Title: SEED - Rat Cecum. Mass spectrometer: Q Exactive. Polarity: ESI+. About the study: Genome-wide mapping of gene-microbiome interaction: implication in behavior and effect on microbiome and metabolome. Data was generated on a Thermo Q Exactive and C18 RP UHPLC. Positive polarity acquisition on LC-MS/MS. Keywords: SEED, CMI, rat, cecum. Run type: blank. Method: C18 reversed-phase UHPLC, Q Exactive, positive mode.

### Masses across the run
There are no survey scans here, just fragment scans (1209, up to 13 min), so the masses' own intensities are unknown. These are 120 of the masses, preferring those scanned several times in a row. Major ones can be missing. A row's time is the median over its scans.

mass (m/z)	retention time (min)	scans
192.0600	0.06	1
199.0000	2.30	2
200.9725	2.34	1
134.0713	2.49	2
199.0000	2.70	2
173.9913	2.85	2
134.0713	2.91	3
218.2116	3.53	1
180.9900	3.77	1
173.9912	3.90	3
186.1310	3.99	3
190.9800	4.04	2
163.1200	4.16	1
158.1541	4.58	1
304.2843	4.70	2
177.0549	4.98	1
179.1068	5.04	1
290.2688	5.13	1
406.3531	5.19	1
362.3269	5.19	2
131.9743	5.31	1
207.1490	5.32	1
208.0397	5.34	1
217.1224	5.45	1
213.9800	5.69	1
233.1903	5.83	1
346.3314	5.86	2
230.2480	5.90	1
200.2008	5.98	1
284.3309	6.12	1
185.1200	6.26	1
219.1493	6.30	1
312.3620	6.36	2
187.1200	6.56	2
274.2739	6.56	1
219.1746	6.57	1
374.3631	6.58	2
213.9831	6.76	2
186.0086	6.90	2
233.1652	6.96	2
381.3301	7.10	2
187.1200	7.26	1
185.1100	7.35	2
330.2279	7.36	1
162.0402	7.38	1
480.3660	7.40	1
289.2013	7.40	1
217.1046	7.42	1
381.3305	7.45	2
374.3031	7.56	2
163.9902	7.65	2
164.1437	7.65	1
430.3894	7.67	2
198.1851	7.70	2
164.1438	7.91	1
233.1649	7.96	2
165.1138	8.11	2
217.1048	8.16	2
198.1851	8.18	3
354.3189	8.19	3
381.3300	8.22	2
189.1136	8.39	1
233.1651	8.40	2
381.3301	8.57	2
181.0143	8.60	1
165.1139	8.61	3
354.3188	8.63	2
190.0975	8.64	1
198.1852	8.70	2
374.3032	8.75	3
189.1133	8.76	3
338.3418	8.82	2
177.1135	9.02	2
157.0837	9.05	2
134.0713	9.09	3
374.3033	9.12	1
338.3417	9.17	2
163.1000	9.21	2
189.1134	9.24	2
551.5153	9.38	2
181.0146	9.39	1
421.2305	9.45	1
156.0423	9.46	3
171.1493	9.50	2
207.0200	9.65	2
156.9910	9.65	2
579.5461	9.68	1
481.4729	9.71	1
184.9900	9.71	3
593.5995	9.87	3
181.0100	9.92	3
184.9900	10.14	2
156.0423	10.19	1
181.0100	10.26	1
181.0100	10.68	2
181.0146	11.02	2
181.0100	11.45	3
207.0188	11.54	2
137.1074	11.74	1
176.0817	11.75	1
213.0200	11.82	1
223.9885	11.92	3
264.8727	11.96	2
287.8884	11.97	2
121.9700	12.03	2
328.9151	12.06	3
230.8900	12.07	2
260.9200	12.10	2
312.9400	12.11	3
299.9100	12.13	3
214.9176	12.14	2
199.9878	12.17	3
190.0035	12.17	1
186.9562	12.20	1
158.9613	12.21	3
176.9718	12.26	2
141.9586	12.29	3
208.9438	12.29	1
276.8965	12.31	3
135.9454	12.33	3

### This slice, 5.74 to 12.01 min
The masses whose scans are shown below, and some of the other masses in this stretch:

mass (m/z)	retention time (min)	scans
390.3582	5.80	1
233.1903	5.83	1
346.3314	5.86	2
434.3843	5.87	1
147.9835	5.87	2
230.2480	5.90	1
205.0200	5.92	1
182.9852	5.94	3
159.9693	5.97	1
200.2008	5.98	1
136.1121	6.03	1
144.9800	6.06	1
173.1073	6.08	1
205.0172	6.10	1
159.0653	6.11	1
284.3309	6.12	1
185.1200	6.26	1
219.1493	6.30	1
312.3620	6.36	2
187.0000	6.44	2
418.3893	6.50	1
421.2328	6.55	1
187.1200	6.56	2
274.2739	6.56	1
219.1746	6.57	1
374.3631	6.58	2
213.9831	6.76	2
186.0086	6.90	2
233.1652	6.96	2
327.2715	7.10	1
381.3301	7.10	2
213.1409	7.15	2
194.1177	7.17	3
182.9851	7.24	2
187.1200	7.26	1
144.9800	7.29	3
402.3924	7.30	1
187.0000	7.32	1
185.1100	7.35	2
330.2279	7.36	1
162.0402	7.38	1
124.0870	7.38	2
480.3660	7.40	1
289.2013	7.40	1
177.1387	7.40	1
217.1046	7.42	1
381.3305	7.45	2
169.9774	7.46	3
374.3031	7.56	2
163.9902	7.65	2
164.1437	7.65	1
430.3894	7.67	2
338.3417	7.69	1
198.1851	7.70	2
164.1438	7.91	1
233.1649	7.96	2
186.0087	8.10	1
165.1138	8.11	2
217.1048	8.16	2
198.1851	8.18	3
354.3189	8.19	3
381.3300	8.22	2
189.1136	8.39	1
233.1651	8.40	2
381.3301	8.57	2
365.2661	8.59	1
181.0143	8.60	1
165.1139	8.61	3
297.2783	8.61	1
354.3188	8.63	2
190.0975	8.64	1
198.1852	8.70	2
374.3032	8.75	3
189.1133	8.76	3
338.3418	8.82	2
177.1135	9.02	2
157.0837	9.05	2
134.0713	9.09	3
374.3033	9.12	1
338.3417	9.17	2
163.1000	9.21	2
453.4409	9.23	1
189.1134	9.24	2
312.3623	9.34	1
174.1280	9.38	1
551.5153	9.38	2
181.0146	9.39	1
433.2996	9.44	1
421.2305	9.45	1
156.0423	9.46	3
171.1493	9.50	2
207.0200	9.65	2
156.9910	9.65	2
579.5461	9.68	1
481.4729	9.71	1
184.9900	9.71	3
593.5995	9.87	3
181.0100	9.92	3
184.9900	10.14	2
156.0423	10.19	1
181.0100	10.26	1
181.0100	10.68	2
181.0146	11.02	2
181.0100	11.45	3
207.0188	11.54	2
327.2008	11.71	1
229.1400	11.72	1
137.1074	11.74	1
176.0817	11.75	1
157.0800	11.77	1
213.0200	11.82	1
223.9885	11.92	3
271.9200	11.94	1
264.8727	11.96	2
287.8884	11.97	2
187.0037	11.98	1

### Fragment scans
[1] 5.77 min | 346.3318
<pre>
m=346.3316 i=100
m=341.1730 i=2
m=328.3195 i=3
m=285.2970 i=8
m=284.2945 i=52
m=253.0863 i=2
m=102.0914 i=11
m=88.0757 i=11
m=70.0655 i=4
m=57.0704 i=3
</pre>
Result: [M+H]+ of C20H43NO3; a weak lead is 2-[2-(2-hydroxyethoxy)ethyl-tetradecylamino]ethanol, CCCCCCCCCCCCCCN(CCO)CCOCCO or something close to it.
Annotated peaks: 57.0704: C4H9+; 70.0655: C4H8N+; 88.0757: C4H10NO+; 102.0914: C5H12NO+; 284.2945: C18H38NO+ loss of C2H6O2; 328.3195: C20H42NO2+ loss of H2O; 346.3316: C20H44NO3+ (precursor)

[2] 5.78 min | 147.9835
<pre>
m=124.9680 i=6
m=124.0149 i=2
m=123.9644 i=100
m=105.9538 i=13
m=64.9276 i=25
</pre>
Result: Likely inorganic or metal-containing ion.

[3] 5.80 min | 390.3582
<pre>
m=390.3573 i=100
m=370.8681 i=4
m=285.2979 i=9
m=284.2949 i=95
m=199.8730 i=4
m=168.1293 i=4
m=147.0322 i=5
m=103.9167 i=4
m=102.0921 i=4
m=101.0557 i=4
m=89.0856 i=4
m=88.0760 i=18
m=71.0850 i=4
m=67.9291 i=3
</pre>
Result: Tentative formulas, best first: C22H48NO4+ 0.58.

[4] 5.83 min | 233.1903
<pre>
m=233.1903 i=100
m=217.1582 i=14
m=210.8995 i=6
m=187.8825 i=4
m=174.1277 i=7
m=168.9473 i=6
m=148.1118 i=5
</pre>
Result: Ion formula C16H25O+; adduct and structure open. This scan alone may not settle the call.

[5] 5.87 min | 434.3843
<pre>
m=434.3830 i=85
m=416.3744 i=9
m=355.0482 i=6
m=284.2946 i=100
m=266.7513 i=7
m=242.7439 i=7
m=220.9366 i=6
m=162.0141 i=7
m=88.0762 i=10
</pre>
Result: C24H52NO5+; most likely C24H51NO5 as [M+H]+. No structure assigned.
Annotated peaks: 88.0762: C4H10NO+; 284.2946: C18H38NO+ loss of C6H14O4; 416.3744: C24H50NO4+ loss of H2O; 434.3830: C24H52NO5+ (precursor)

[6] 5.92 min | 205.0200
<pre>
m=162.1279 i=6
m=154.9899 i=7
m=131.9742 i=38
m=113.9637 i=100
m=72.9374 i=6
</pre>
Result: Likely inorganic or metal-containing ion.

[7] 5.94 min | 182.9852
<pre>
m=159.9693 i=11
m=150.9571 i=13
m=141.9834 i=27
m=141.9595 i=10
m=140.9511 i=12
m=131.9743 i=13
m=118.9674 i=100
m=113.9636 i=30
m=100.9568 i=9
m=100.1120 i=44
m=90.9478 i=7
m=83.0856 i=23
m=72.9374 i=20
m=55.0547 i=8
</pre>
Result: Likely inorganic or metal-containing ion.

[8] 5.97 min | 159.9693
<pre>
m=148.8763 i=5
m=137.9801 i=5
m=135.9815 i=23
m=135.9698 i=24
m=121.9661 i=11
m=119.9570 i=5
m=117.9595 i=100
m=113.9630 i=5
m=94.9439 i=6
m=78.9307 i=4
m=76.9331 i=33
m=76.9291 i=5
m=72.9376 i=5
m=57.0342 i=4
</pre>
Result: Likely inorganic or metal-containing ion.

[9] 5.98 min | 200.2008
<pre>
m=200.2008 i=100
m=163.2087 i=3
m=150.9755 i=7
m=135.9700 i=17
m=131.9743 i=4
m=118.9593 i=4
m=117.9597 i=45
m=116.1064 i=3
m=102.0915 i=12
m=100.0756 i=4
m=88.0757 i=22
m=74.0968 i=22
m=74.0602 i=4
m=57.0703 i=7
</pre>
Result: C12H26NO+; most likely C12H25NO as [M+H]+. No structure assigned.

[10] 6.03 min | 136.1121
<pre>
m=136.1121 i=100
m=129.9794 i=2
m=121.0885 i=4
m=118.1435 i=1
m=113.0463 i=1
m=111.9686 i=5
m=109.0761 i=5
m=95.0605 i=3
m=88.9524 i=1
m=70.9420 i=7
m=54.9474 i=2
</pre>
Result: Ion formula C9H14N+; adduct and structure open.

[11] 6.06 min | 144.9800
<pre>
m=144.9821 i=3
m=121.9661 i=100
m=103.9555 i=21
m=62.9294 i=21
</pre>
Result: Likely inorganic or metal-containing ion. This scan alone may not settle the call.

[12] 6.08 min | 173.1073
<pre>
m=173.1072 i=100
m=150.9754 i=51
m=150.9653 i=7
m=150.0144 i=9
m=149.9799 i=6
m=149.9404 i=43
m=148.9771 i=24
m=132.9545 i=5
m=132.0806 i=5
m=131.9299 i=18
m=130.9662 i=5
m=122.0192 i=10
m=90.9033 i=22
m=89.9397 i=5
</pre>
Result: Likely inorganic or metal-containing ion.

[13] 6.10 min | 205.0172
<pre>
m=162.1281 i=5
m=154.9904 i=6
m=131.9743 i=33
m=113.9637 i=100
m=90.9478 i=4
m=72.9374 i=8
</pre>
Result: Likely inorganic or metal-containing ion.

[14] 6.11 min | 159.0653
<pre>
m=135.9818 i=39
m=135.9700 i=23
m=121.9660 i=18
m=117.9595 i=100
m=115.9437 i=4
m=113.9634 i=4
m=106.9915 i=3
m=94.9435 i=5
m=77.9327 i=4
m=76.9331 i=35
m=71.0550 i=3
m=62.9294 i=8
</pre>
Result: Likely inorganic or metal-containing ion.

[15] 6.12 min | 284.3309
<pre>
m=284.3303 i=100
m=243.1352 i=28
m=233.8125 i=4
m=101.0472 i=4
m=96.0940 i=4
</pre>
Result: Ion formula probably C19H42N+.

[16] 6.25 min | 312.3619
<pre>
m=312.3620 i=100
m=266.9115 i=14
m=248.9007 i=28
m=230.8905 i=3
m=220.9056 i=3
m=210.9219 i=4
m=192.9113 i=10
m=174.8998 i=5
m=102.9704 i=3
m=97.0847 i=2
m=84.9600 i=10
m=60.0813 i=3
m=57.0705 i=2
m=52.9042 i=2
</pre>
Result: Unknown.

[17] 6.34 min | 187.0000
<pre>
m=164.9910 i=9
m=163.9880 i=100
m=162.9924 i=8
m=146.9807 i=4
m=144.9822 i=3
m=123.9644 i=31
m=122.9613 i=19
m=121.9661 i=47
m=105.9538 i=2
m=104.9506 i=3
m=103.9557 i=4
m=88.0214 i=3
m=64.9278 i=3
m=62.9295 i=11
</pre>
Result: Likely inorganic or metal-containing ion.

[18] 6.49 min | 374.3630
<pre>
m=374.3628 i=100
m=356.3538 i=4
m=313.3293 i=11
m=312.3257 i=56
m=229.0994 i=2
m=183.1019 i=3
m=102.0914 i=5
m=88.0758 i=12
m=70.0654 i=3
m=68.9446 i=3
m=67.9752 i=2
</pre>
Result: [M+H]+ of C22H47NO3; a weak lead is 2-[hexadecyl-[2-(2-hydroxyethoxy)ethyl]amino]ethanol, CCCCCCCCCCCCCCCCN(CCO)CCOCCO or something close to it.
Annotated peaks: 70.0654: C4H8N+; 88.0758: C4H10NO+; 102.0914: C5H12NO+; 312.3257: C20H42NO+ loss of C2H6O2; 356.3538: C22H46NO2+ loss of H2O; 374.3628: C22H48NO3+ (precursor)

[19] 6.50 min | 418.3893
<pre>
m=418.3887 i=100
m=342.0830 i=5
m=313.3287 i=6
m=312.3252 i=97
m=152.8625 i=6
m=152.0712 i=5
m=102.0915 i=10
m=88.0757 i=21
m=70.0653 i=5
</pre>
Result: C24H52NO4+; most likely C24H51NO4 as [M+H]+. No structure assigned.
Annotated peaks: 70.0653: C4H8N+; 88.0757: C4H10NO+; 102.0915: C5H12NO+; 312.3252: C20H42NO+ loss of C4H10O3; 418.3887: C24H52NO4+ (precursor)
Possible structures for C24H51NO4 [M+H]+ (probability): CCCCCCCCCCCCCCCCN(CCO)CCOCCOCCO (in silico): 0.20; none of these: 0.80

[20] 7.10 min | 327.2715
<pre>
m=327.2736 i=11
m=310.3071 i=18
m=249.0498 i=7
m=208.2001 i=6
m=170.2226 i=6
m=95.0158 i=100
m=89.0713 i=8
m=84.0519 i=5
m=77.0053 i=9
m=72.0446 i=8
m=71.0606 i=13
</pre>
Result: No annotation.

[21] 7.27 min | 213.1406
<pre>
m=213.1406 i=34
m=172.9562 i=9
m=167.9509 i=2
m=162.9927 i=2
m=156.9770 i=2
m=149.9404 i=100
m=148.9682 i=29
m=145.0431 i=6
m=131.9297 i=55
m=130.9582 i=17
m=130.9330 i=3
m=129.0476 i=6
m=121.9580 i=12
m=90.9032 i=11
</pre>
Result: Likely inorganic or metal-containing ion. This scan alone may not settle the call.

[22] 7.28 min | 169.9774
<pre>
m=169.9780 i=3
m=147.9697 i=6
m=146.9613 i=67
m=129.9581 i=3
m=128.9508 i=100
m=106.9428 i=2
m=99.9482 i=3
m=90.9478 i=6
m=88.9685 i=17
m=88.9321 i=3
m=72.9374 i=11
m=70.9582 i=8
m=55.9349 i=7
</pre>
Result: Likely inorganic or metal-containing ion.

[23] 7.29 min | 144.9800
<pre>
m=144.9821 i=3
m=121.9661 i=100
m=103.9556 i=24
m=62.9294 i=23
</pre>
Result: Likely inorganic or metal-containing ion. This scan alone may not settle the call.

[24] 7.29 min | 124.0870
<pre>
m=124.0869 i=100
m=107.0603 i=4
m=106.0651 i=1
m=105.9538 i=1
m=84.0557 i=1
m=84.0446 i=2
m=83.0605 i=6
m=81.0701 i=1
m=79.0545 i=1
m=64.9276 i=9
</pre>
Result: Ion formula C6H10N3+; adduct and structure open. This scan alone may not settle the call.

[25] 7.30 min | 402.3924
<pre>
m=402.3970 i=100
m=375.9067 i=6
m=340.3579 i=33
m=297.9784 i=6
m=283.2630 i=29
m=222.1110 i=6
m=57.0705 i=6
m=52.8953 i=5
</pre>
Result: Tentative formulas, best first: C24H52NO3+ 0.18.

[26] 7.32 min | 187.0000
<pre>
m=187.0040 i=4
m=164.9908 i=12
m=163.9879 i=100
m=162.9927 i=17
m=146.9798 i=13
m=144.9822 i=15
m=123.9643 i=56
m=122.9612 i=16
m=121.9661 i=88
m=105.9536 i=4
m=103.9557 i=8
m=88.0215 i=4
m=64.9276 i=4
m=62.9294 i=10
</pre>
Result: Likely inorganic or metal-containing ion.

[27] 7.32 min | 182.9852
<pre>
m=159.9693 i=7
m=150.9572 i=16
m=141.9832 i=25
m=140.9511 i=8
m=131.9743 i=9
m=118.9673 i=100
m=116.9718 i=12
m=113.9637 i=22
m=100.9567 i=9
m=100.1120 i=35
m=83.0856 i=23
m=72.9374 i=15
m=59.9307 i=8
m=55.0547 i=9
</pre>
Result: Likely inorganic or metal-containing ion.

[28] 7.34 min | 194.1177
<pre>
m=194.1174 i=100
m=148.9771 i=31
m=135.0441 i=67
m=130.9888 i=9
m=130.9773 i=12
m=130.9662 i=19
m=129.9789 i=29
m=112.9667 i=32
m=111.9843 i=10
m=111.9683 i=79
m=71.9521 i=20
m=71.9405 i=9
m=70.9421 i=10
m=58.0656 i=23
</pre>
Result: C11H16NO2+; most likely C11H16NO2 as [M]+. No structure assigned. Some main peaks are unassigned, so the spectrum may be mixed.

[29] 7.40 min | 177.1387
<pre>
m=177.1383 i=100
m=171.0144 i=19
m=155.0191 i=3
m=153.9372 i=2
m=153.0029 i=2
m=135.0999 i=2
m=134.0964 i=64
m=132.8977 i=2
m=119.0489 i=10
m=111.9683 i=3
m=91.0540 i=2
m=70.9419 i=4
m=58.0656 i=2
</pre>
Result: C11H17N2+; most likely C11H16N2 as [M+H]+. No structure assigned.
Annotated peaks: 134.0964: C9H12N+ loss of C2H5N; 177.1383: C11H17N2+ (precursor)

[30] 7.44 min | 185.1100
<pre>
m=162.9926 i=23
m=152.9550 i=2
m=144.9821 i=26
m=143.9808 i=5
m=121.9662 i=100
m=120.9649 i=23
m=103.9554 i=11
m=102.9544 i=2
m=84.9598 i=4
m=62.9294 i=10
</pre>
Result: Likely inorganic or metal-containing ion.

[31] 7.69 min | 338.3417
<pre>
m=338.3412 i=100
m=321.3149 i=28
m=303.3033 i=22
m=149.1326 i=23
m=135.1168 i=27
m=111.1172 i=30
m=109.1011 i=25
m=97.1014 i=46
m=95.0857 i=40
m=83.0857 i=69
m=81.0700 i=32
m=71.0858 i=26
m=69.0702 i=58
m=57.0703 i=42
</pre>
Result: C22H44NO+; most likely C22H43NO as [M+H]+. No structure assigned. Likely class: Fatty Acyls.
Annotated peaks: 57.0703: C4H9+; 69.0702: C5H9+; 71.0858: C5H11+; 81.0700: C6H9+; 83.0857: C6H11+; 95.0857: C7H11+; 97.1014: C7H13+; 109.1011: C8H13+; 111.1172: C8H15+; 135.1168: C10H15+; 149.1326: C11H17+; 303.3033: C22H39+ loss of H2O + NH3; 321.3149: C22H41O+ loss of NH3; 338.3412: C22H44NO+ (precursor)

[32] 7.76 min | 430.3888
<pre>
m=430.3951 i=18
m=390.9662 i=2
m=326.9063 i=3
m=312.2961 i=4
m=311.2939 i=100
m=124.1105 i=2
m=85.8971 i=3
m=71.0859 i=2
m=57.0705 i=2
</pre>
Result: Ion formula C25H52NO4+; adduct and structure open.
Annotated peaks: 311.2939: C20H39O2+ loss of C5H13NO2
Possible structures for C25H52NO4 [M]+ (probability): bis(2-hydroxyethyl)-methyl-(2-octadecanoyloxyethyl)azanium, CCCCCCCCCCCCCCCCCC(=O)OCC[N+](C)(CCO)CCO: 0.36; none of these: 0.64

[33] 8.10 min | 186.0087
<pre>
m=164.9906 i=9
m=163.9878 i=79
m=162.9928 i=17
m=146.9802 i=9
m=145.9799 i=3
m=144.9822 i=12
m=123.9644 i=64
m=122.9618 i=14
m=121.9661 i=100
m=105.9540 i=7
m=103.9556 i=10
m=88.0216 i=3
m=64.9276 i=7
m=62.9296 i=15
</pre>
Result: Likely inorganic or metal-containing ion.

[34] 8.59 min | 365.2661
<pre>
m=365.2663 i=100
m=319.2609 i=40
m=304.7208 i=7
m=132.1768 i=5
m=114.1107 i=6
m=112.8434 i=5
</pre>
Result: Ion formula C20H38NaO4+; adduct and structure open.
Annotated peaks: 319.2609: C19H36NaO2+ loss of CH2O2; 365.2663: C20H38NaO4+ (precursor)

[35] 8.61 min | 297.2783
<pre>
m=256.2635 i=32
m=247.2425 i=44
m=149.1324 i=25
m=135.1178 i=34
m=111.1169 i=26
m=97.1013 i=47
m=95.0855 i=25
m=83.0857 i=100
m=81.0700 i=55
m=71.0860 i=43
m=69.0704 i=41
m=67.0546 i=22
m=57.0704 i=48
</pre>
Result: Ion formula C19H37O2+; adduct and structure open.
Annotated peaks: 57.0704: C4H9+; 67.0546: C5H7+; 69.0704: C5H9+; 71.0860: C5H11+; 81.0700: C6H9+; 83.0857: C6H11+; 95.0855: C7H11+; 97.1013: C7H13+; 111.1169: C8H15+ loss of C11H22O2; 149.1324: C11H17+; 247.2425: C18H31+

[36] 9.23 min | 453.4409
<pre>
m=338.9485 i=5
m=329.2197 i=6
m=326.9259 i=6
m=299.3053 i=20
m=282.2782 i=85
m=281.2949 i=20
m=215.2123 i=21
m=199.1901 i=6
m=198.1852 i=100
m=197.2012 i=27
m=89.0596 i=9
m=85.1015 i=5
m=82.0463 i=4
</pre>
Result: C28H57N2O2+; most likely C28H56N2O2 as [M+H]+. No structure assigned.
Annotated peaks: 85.1015: C6H13+; 197.2012: C12H25N2+; 198.1852: C12H24NO+; 215.2123: C12H27N2O+; 281.2949: C18H37N2+ loss of C10H20O2; 282.2782: C18H36NO+ loss of C10H21NO; 299.3053: C18H39N2O+ loss of C10H18O
Possible structures for C28H56N2O2 [M+H]+ (probability): CCCCCCCCCCCCCCCC(=O)NCCNC(=O)CCCCCCCCC (in silico): 0.21; none of these: 0.79

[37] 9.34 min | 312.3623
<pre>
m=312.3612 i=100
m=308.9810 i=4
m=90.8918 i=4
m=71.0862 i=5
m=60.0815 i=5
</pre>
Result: Ion formula C21H46N+; adduct and structure open.
Annotated peaks: 60.0815: C3H10N+; 71.0862: C5H11+; 312.3612: C21H46N+ (precursor)

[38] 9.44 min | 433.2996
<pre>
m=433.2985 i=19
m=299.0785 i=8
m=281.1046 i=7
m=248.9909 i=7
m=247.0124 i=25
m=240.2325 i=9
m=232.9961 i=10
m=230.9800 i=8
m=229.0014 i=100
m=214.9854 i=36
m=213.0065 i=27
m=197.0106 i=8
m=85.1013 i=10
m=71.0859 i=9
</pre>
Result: No annotation.

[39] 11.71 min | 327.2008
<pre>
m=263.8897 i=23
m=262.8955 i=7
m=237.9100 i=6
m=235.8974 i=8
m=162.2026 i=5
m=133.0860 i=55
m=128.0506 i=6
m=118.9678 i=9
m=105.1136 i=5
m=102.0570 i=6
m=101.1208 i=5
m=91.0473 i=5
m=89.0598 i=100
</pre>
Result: [M+H]+ of C14H30O8: heptaethylene glycol, OCCOCCOCCOCCOCCOCCOCCO. Likely class: Organooxygen compounds.
Annotated peaks: 89.0598: C4H9O2+; 133.0860: C6H13O3+ loss of C8H18O5
Possible structures for C14H30O8 [M+H]+ (probability): heptaethylene glycol, OCCOCCOCCOCCOCCOCCOCCO: 0.97; none of these: 0.03

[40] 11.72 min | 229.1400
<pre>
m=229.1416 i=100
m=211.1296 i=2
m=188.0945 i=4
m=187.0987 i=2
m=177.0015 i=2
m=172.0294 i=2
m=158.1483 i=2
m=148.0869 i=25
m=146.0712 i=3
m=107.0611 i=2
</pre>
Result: Not annotated.

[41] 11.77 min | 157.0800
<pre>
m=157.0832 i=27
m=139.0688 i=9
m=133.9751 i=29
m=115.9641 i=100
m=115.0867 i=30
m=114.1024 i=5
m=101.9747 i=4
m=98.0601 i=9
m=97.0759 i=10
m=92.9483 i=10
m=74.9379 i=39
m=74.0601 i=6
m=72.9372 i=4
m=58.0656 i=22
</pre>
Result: No annotation.

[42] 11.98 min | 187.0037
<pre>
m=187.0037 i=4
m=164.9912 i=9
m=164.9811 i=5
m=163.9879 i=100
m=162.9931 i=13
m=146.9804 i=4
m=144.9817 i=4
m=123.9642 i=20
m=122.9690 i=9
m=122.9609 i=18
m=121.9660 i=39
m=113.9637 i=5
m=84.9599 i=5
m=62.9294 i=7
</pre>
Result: Likely inorganic or metal-containing ion.

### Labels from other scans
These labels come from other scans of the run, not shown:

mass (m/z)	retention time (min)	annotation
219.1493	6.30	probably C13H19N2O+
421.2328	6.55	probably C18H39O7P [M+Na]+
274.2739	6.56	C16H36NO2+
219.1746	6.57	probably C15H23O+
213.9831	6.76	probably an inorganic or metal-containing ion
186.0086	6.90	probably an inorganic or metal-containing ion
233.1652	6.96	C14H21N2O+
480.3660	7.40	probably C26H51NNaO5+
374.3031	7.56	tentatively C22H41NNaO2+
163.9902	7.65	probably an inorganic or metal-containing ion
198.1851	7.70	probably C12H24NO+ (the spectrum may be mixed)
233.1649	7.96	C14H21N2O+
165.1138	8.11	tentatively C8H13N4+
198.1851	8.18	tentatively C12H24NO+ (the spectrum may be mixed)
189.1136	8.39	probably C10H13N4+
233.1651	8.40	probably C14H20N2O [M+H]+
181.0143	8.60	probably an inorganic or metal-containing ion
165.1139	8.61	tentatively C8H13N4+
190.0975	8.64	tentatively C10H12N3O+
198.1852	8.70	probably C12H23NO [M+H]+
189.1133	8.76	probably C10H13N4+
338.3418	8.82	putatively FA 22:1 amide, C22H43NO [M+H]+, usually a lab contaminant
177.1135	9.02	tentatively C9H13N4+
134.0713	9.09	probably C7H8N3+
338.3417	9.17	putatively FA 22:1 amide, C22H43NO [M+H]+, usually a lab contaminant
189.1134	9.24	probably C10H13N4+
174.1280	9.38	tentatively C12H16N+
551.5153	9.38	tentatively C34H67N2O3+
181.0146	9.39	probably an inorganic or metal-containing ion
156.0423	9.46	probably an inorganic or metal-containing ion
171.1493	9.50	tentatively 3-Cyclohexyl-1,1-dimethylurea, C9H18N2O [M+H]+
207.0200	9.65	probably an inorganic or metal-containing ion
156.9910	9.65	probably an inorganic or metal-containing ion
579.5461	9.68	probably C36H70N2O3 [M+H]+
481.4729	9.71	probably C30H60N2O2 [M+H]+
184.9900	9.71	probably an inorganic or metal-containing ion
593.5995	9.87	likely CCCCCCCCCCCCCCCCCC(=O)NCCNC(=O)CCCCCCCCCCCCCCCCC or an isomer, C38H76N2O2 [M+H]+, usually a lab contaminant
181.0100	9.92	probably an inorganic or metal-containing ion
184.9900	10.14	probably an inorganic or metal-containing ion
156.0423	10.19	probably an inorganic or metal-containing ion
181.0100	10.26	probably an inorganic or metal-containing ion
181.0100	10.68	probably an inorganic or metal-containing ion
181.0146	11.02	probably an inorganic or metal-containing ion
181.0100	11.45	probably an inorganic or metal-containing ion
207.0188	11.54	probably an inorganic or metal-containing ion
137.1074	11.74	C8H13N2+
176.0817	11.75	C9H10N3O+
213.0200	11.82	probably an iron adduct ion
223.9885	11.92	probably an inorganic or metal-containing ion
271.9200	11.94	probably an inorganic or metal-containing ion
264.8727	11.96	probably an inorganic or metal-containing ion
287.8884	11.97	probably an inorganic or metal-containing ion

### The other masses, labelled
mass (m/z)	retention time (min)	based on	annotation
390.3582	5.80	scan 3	unassigned
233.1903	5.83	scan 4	probably C16H25O+
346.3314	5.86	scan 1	tentatively 2-[2-(2-hydroxyethoxy)ethyl-tetradecylamino]ethanol or an isomer, C20H43NO3 [M+H]+, usually a lab contaminant
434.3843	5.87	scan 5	probably C24H51NO5 [M+H]+
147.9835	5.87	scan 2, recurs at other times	probably an inorganic or metal-containing ion (perhaps background, or a peak's tail)
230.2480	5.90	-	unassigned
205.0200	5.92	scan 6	probably an inorganic or metal-containing ion
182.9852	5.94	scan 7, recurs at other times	probably an inorganic or metal-containing ion (perhaps background, or a peak's tail)
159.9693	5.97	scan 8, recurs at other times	probably an inorganic or metal-containing ion (perhaps background, or a peak's tail)
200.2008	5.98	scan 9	probably C12H25NO [M+H]+
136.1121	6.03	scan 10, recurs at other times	probably C9H14N+ (perhaps background, or a peak's tail)
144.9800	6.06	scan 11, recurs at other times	probably an inorganic or metal-containing ion (perhaps background, or a peak's tail)
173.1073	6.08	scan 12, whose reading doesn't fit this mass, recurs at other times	unassigned (perhaps background, or a peak's tail)
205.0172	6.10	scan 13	probably an inorganic or metal-containing ion
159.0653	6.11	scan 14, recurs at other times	probably an inorganic or metal-containing ion (perhaps background, or a peak's tail)
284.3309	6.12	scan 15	tentatively C19H42N+
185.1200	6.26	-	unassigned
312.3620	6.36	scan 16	unassigned
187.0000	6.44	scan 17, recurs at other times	probably an inorganic or metal-containing ion (perhaps background, or a peak's tail)
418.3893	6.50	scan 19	probably C24H51NO4 [M+H]+
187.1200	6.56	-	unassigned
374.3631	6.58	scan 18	tentatively 2-[hexadecyl-[2-(2-hydroxyethoxy)ethyl]amino]ethanol or an isomer, C22H47NO3 [M+H]+, usually a lab contaminant
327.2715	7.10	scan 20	unassigned
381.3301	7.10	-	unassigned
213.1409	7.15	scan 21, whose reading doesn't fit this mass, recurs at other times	unassigned (perhaps background, or a peak's tail)
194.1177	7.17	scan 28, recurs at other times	probably C11H16NO2 [M]+ (the spectrum may be mixed) (perhaps background, or a peak's tail)
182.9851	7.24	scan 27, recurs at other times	probably an inorganic or metal-containing ion (perhaps background, or a peak's tail)
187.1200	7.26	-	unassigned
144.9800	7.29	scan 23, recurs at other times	probably an inorganic or metal-containing ion (perhaps background, or a peak's tail)
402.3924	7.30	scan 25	unassigned
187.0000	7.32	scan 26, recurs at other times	probably an inorganic or metal-containing ion (perhaps background, or a peak's tail)
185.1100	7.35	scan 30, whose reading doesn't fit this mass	unassigned
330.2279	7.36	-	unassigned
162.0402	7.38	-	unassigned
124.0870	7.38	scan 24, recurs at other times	probably C6H10N3+ (perhaps background, or a peak's tail)
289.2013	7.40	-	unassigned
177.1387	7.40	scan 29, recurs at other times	probably C11H16N2 [M+H]+ (perhaps background, or a peak's tail)
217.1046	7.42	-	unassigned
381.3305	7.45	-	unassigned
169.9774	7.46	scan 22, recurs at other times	probably an inorganic or metal-containing ion (perhaps background, or a peak's tail)
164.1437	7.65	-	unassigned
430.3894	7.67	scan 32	C25H52NO4+
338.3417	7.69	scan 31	probably C22H43NO [M+H]+
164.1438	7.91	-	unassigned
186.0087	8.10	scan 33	probably an inorganic or metal-containing ion
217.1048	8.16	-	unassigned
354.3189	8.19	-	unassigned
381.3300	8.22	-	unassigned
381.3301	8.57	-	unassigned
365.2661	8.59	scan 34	C20H38NaO4+
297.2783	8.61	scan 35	C19H37O2+
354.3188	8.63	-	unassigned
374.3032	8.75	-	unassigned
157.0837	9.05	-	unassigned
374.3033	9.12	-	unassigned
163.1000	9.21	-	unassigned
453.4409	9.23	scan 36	probably C28H56N2O2 [M+H]+
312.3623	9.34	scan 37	C21H46N+
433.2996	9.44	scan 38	unassigned
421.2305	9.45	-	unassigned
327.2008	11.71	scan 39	heptaethylene glycol, C14H30O8 [M+H]+, usually a lab contaminant
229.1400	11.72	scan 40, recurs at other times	unassigned (perhaps background, or a peak's tail)
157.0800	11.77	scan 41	unassigned
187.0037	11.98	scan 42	probably an inorganic or metal-containing ion